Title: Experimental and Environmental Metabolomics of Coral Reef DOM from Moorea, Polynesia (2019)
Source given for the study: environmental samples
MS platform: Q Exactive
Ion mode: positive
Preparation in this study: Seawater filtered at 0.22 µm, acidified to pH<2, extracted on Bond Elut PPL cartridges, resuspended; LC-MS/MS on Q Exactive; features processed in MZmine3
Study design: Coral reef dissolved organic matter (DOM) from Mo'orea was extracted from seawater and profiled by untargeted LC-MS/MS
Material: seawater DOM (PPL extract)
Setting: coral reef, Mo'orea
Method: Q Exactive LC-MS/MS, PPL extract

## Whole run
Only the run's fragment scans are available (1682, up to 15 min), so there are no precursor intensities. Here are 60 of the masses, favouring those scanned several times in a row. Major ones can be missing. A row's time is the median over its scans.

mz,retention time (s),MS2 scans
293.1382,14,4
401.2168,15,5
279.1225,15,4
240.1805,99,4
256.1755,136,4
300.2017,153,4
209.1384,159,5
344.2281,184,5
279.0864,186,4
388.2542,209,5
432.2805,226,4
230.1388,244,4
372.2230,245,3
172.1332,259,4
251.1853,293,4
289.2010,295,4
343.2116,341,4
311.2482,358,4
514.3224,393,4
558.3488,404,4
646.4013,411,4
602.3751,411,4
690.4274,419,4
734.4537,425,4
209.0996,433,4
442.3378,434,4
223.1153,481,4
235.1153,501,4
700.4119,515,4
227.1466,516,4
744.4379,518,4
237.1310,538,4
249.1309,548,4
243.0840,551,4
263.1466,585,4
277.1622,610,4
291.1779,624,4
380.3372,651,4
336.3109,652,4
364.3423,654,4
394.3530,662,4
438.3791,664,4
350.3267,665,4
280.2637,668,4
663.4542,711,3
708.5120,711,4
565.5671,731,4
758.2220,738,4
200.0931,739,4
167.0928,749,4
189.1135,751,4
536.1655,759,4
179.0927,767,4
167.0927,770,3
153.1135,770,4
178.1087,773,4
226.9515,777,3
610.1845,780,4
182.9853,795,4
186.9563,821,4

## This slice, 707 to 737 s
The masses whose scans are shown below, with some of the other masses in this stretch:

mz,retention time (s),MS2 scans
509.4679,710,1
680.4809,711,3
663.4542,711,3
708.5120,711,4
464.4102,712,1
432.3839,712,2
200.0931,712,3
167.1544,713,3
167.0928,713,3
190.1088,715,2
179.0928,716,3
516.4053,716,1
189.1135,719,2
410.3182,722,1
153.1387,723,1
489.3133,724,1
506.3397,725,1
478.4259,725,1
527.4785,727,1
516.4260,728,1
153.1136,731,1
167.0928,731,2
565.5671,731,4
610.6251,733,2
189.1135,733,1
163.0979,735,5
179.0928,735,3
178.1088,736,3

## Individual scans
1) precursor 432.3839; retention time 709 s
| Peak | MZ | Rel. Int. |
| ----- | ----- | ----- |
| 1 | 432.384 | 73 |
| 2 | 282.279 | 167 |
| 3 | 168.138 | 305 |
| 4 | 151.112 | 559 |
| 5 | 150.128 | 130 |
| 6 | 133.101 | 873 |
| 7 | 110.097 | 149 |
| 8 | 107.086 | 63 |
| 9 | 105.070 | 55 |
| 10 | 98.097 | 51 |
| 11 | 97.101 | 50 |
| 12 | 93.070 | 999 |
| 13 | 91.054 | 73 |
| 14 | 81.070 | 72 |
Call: Likely formula C28H49NO2 ([M+H]+, ion C28H50NO2+).
Peak assignments: m/z 432.384 C28H50NO2+ (precursor) | m/z 282.279 C18H36NO+ (C10H14O lost) | m/z 168.138 C10H18NO+ | m/z 151.112 C10H15O+ | m/z 150.128 C10H16N+ | m/z 133.101 C10H13+ | m/z 110.097 C7H12N+ | m/z 107.086 C8H11+ | m/z 105.070 C8H9+ | m/z 98.097 C6H12N+ | m/z 97.101 C7H13+ | m/z 93.070 C7H9+ | m/z 91.054 C7H7+ | m/z 81.070 C6H9+

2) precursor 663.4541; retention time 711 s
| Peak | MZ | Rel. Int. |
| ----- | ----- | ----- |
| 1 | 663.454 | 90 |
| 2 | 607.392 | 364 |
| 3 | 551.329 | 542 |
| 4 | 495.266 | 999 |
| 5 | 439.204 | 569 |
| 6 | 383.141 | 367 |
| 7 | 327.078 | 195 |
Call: C42H63O4P, seen as [M+H]+. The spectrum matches Tris(2,4-di-tert-butylphenyl)phosphate, CC(C)(C)c1ccc(OP(=O)(Oc2ccc(C(C)(C)C)cc2C(C)(C)C)Oc2ccc(C(C)(C)C)cc2C(C)(C)C)c(C(C)(C)C)c1 (MSI level 2). Class: Organic acids and derivatives > Organic phosphoric acids and derivatives.
Peak assignments: m/z 663.454 C42H64O4P+ (precursor) | m/z 607.392 C38H56O4P+ (C4H8 lost) | m/z 551.329 C34H48O4P+ (C8H16 lost) | m/z 495.266 C30H40O4P+ (C12H24 lost) | m/z 439.204 C26H32O4P+ | m/z 383.141 C22H24O4P+

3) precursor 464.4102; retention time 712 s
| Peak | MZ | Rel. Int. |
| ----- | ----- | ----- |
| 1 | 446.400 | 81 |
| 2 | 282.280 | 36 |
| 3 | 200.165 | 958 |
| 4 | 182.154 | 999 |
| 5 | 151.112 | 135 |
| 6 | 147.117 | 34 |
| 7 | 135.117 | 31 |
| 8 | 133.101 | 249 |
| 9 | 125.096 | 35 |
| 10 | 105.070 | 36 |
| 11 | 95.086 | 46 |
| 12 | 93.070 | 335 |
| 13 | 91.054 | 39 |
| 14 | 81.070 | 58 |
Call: The ion is C29H54NO3+.
Peak assignments: m/z 446.400 C29H52NO2+ (H2O lost) | m/z 200.165 C11H22NO2+ | m/z 182.154 C11H20NO+ | m/z 151.112 C10H15O+ | m/z 133.101 C10H13+ | m/z 95.086 C7H11+ | m/z 93.070 C7H9+ | m/z 81.070 C6H9+

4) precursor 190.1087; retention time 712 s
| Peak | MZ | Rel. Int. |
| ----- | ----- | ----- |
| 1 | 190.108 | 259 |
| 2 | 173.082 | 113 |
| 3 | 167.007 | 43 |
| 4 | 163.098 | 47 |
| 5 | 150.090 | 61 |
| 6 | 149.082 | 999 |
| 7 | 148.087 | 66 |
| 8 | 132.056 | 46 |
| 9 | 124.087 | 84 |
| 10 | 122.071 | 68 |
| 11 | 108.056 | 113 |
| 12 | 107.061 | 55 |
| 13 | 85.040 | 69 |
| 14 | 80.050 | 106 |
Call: The ion is C9H12N5+.
Peak assignments: m/z 190.108 C9H12N5+ (precursor) | m/z 173.082 C9H9N4+ (NH3 lost) | m/z 163.098 C8H11N4+ (HCN lost) | m/z 149.082 C7H9N4+ (C2H3N lost) | m/z 148.087 C8H10N3+ (CH2N2 lost) | m/z 132.056 C7H6N3+ (C2H6N2 lost) | m/z 124.087 C6H10N3+ (C3H2N2 lost) | m/z 122.071 C6H8N3+ (C3H4N2 lost) | m/z 108.056 C5H6N3+ (C4H6N2 lost) | m/z 107.061 C6H7N2+ (C3H5N3 lost) | m/z 80.050 C5H6N+ (C4H6N4 lost)

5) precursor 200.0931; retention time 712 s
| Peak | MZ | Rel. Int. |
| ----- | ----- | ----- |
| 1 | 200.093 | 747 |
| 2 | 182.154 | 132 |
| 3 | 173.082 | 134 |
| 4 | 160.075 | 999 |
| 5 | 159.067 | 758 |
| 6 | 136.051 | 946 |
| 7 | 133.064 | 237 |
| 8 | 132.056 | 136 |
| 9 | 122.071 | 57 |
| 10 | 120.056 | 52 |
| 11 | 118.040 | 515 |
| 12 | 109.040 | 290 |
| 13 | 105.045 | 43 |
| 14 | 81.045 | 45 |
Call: The ion is C10H10N5+.
Peak assignments: m/z 200.093 C10H10N5+ (precursor) | m/z 173.082 C9H9N4+ (HCN lost) | m/z 160.075 C8H8N4+• | m/z 159.067 C8H7N4+ (C2H3N lost) | m/z 133.064 C7H7N3+• | m/z 132.056 C7H6N3+ (C3H4N2 lost) | m/z 122.071 C6H8N3+ (C4H2N2 lost) | m/z 120.056 C6H6N3+ (C4H4N2 lost) | m/z 118.040 C6H4N3+ (C4H6N2 lost) | m/z 105.045 C6H5N2+ (C4H5N3 lost) | m/z 81.045 C4H5N2+ (C6H5N3 lost)

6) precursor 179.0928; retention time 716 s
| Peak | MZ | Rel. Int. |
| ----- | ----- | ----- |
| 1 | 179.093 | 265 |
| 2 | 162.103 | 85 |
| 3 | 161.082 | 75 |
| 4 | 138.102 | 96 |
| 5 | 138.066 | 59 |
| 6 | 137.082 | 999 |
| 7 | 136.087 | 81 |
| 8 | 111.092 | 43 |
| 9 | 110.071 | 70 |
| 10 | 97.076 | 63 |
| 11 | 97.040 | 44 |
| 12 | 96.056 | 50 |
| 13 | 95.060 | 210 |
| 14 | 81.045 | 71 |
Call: The ion is C8H11N4O+.
Peak assignments: m/z 179.093 C8H11N4O+ (precursor) | m/z 161.082 C8H9N4+ (H2O lost) | m/z 138.066 C6H8N3O+ (C2H3N lost) | m/z 137.082 C6H9N4+ (C2H2O lost) | m/z 136.087 C7H10N3+ (HNCO lost) | m/z 111.092 C6H11N2+ (C2N2O lost) | m/z 110.071 C5H8N3+ (C3H3NO lost) | m/z 97.076 C5H9N2+ (C3H2N2O lost) | m/z 97.040 C4H5N2O+ (C4H6N2 lost) | m/z 96.056 C4H6N3+ (C4H5NO lost) | m/z 95.060 C5H7N2+ (C3H4N2O lost) | m/z 81.045 C4H5N2+ (C4H6N2O lost)

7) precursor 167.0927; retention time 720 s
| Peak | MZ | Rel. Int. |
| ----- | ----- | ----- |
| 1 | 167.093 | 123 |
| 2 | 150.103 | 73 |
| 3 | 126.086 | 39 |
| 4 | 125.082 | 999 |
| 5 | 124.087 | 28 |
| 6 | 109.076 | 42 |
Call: Likely formula C7H10N4O ([M+H]+, ion C7H11N4O+). Class: Organonitrogen compounds.
Possible structures for C7H10N4O [M+H]+ (probability): 6% CC(=O)Nc1nc(C)nc(C)n1 (in silico) | 5% CC(=O)Nc1nnc(C)c(C)n1 (in silico) | 4% N-[6-(methylamino)pyrimidin-4-yl]acetamide, CNc1cc(NC(C)=O)ncn1 | 85% other
Peak assignments: m/z 167.093 C7H11N4O+ (precursor) | m/z 125.082 C5H9N4+ (C2H2O lost) | m/z 109.076 C6H9N2+ (CH2N2O lost)

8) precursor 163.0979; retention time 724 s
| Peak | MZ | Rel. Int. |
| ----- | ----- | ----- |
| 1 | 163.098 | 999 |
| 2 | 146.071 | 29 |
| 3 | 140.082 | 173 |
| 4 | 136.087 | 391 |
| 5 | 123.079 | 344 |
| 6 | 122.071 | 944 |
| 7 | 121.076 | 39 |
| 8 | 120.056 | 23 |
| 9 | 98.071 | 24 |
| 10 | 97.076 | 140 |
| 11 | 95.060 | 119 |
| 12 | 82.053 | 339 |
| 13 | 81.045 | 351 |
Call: The ion is C8H11N4+.
Peak assignments: m/z 163.098 C8H11N4+ (precursor) | m/z 136.087 C7H10N3+ (HCN lost) | m/z 123.079 C6H9N3+• | m/z 122.071 C6H8N3+ (C2H3N lost) | m/z 121.076 C7H9N2+ (CH2N2 lost) | m/z 97.076 C5H9N2+ (C3H2N2 lost) | m/z 95.060 C5H7N2+ (C3H4N2 lost) | m/z 81.045 C4H5N2+ (C4H6N2 lost)

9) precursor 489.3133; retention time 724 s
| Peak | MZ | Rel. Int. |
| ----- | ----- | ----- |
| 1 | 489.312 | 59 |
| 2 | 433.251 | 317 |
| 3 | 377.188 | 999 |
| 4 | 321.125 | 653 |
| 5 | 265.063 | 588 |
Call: Likely formula C29H45O4P ([M+H]+, ion C29H46O4P+). Class: Organic phosphoric acids and derivatives.
Peak assignments: m/z 489.312 C29H46O4P+ (precursor) | m/z 433.251 C25H38O4P+ (C4H8 lost) | m/z 377.188 C21H30O4P+ (C8H16 lost) | m/z 321.125 C17H22O4P+ (C12H24 lost) | m/z 265.063 C13H14O4P+

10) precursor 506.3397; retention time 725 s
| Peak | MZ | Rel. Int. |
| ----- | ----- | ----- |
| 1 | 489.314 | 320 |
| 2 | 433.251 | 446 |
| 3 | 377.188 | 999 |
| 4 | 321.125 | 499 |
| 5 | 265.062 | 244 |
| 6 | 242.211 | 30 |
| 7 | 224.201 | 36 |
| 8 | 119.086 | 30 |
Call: Appears at about the same time as scan 9, and together they fit one molecule, C29H45O4P, as [M+H]+ there and [M+NH4]+ here. Tentatively bis(2,4-ditert-butylphenyl) methyl phosphate, COP(=O)(Oc1ccc(C(C)(C)C)cc1C(C)(C)C)Oc1ccc(C(C)(C)C)cc1C(C)(C)C (C29H45O4P, [M+NH4]+).
Possible structures for C29H45O4P [M+NH4]+ (probability): 64% bis(2,4-ditert-butylphenyl) methyl phosphate, COP(=O)(Oc1ccc(C(C)(C)C)cc1C(C)(C)C)Oc1ccc(C(C)(C)C)cc1C(C)(C)C | 36% other
Peak assignments: m/z 489.314 C29H46O4P+ (NH3 lost) | m/z 433.251 C25H38O4P+ (C4H11N lost) | m/z 377.188 C21H30O4P+ (C8H19N lost) | m/z 321.125 C17H22O4P+ (C12H27N lost) | m/z 265.062 C13H14O4P+

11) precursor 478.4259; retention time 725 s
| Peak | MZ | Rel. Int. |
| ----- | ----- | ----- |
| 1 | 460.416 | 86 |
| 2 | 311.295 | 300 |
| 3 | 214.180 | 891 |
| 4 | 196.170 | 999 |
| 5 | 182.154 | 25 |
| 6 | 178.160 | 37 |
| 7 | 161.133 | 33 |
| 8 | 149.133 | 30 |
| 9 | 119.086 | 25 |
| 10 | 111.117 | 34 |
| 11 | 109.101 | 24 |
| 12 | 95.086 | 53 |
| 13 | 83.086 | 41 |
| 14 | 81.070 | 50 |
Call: The ion is C30H56NO3+. Class: Fatty Acyls.
Peak assignments: m/z 460.416 C30H54NO2+ (H2O lost) | m/z 311.295 C20H39O2+ (C10H17NO lost) | m/z 214.180 C12H24NO2+ | m/z 196.170 C12H22NO+ | m/z 95.086 C7H11+ | m/z 83.086 C6H11+ | m/z 81.070 C6H9+

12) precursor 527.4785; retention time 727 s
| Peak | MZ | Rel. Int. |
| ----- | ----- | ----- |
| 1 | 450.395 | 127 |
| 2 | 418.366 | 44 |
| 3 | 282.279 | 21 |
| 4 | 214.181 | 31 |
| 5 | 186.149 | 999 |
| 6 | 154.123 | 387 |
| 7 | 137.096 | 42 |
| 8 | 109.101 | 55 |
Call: Ion formula probably C31H63N2O4+.
Peak assignments: m/z 450.395 C28H52NO3+ | m/z 186.149 C10H20NO2+ | m/z 154.123 C9H16NO+ | m/z 137.096 C9H13O+ | m/z 109.101 C8H13+

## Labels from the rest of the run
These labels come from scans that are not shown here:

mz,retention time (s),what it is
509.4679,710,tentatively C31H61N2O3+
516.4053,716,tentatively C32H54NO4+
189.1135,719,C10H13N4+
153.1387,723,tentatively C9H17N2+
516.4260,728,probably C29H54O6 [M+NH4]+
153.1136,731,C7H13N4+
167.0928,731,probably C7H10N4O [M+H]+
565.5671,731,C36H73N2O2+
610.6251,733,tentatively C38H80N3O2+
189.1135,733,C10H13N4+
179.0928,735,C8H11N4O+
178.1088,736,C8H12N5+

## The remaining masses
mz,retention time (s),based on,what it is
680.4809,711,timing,"probably [M+NH4]+ of the molecule that gives 663.4542 (putatively Tris(2,4-di-tert-butylphenyl)phosphate), usually a lab contaminant"
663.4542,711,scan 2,"putatively Tris(2,4-di-tert-butylphenyl)phosphate, C42H63O4P [M+H]+, usually a lab contaminant"
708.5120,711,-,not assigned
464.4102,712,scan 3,C29H54NO3+
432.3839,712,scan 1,probably C28H49NO2 [M+H]+
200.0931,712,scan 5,C10H10N5+
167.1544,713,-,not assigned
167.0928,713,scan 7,probably C7H10N4O [M+H]+
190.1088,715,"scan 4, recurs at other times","C9H12N5+ (perhaps background, or a peak's tail)"
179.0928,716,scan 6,C8H11N4O+
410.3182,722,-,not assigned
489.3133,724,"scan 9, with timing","probably [M+H]+ of the molecule that gives 506.3397 (tentatively bis(2,4-ditert-butylphenyl) methyl phosphate), usually a lab contaminant"
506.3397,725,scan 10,"tentatively bis(2,4-ditert-butylphenyl) methyl phosphate, C29H45O4P [M+NH4]+, usually a lab contaminant"
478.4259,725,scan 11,C30H56NO3+
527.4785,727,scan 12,tentatively C31H63N2O4+
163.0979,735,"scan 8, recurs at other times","C8H11N4+ (perhaps background, or a peak's tail)"

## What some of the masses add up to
- At 711 s, 2 masses probably come from one molecule, putatively Tris(2,4-di-tert-butylphenyl)phosphate (C42H63O4P), usually a lab contaminant: 663.4542 [M+H]+ and 680.4809 [M+NH4]+.
- At 725 s, 2 masses probably come from one molecule, tentatively bis(2,4-ditert-butylphenyl) methyl phosphate (C29H45O4P), usually a lab contaminant: 506.3397 [M+NH4]+ and 489.3133 [M+H]+.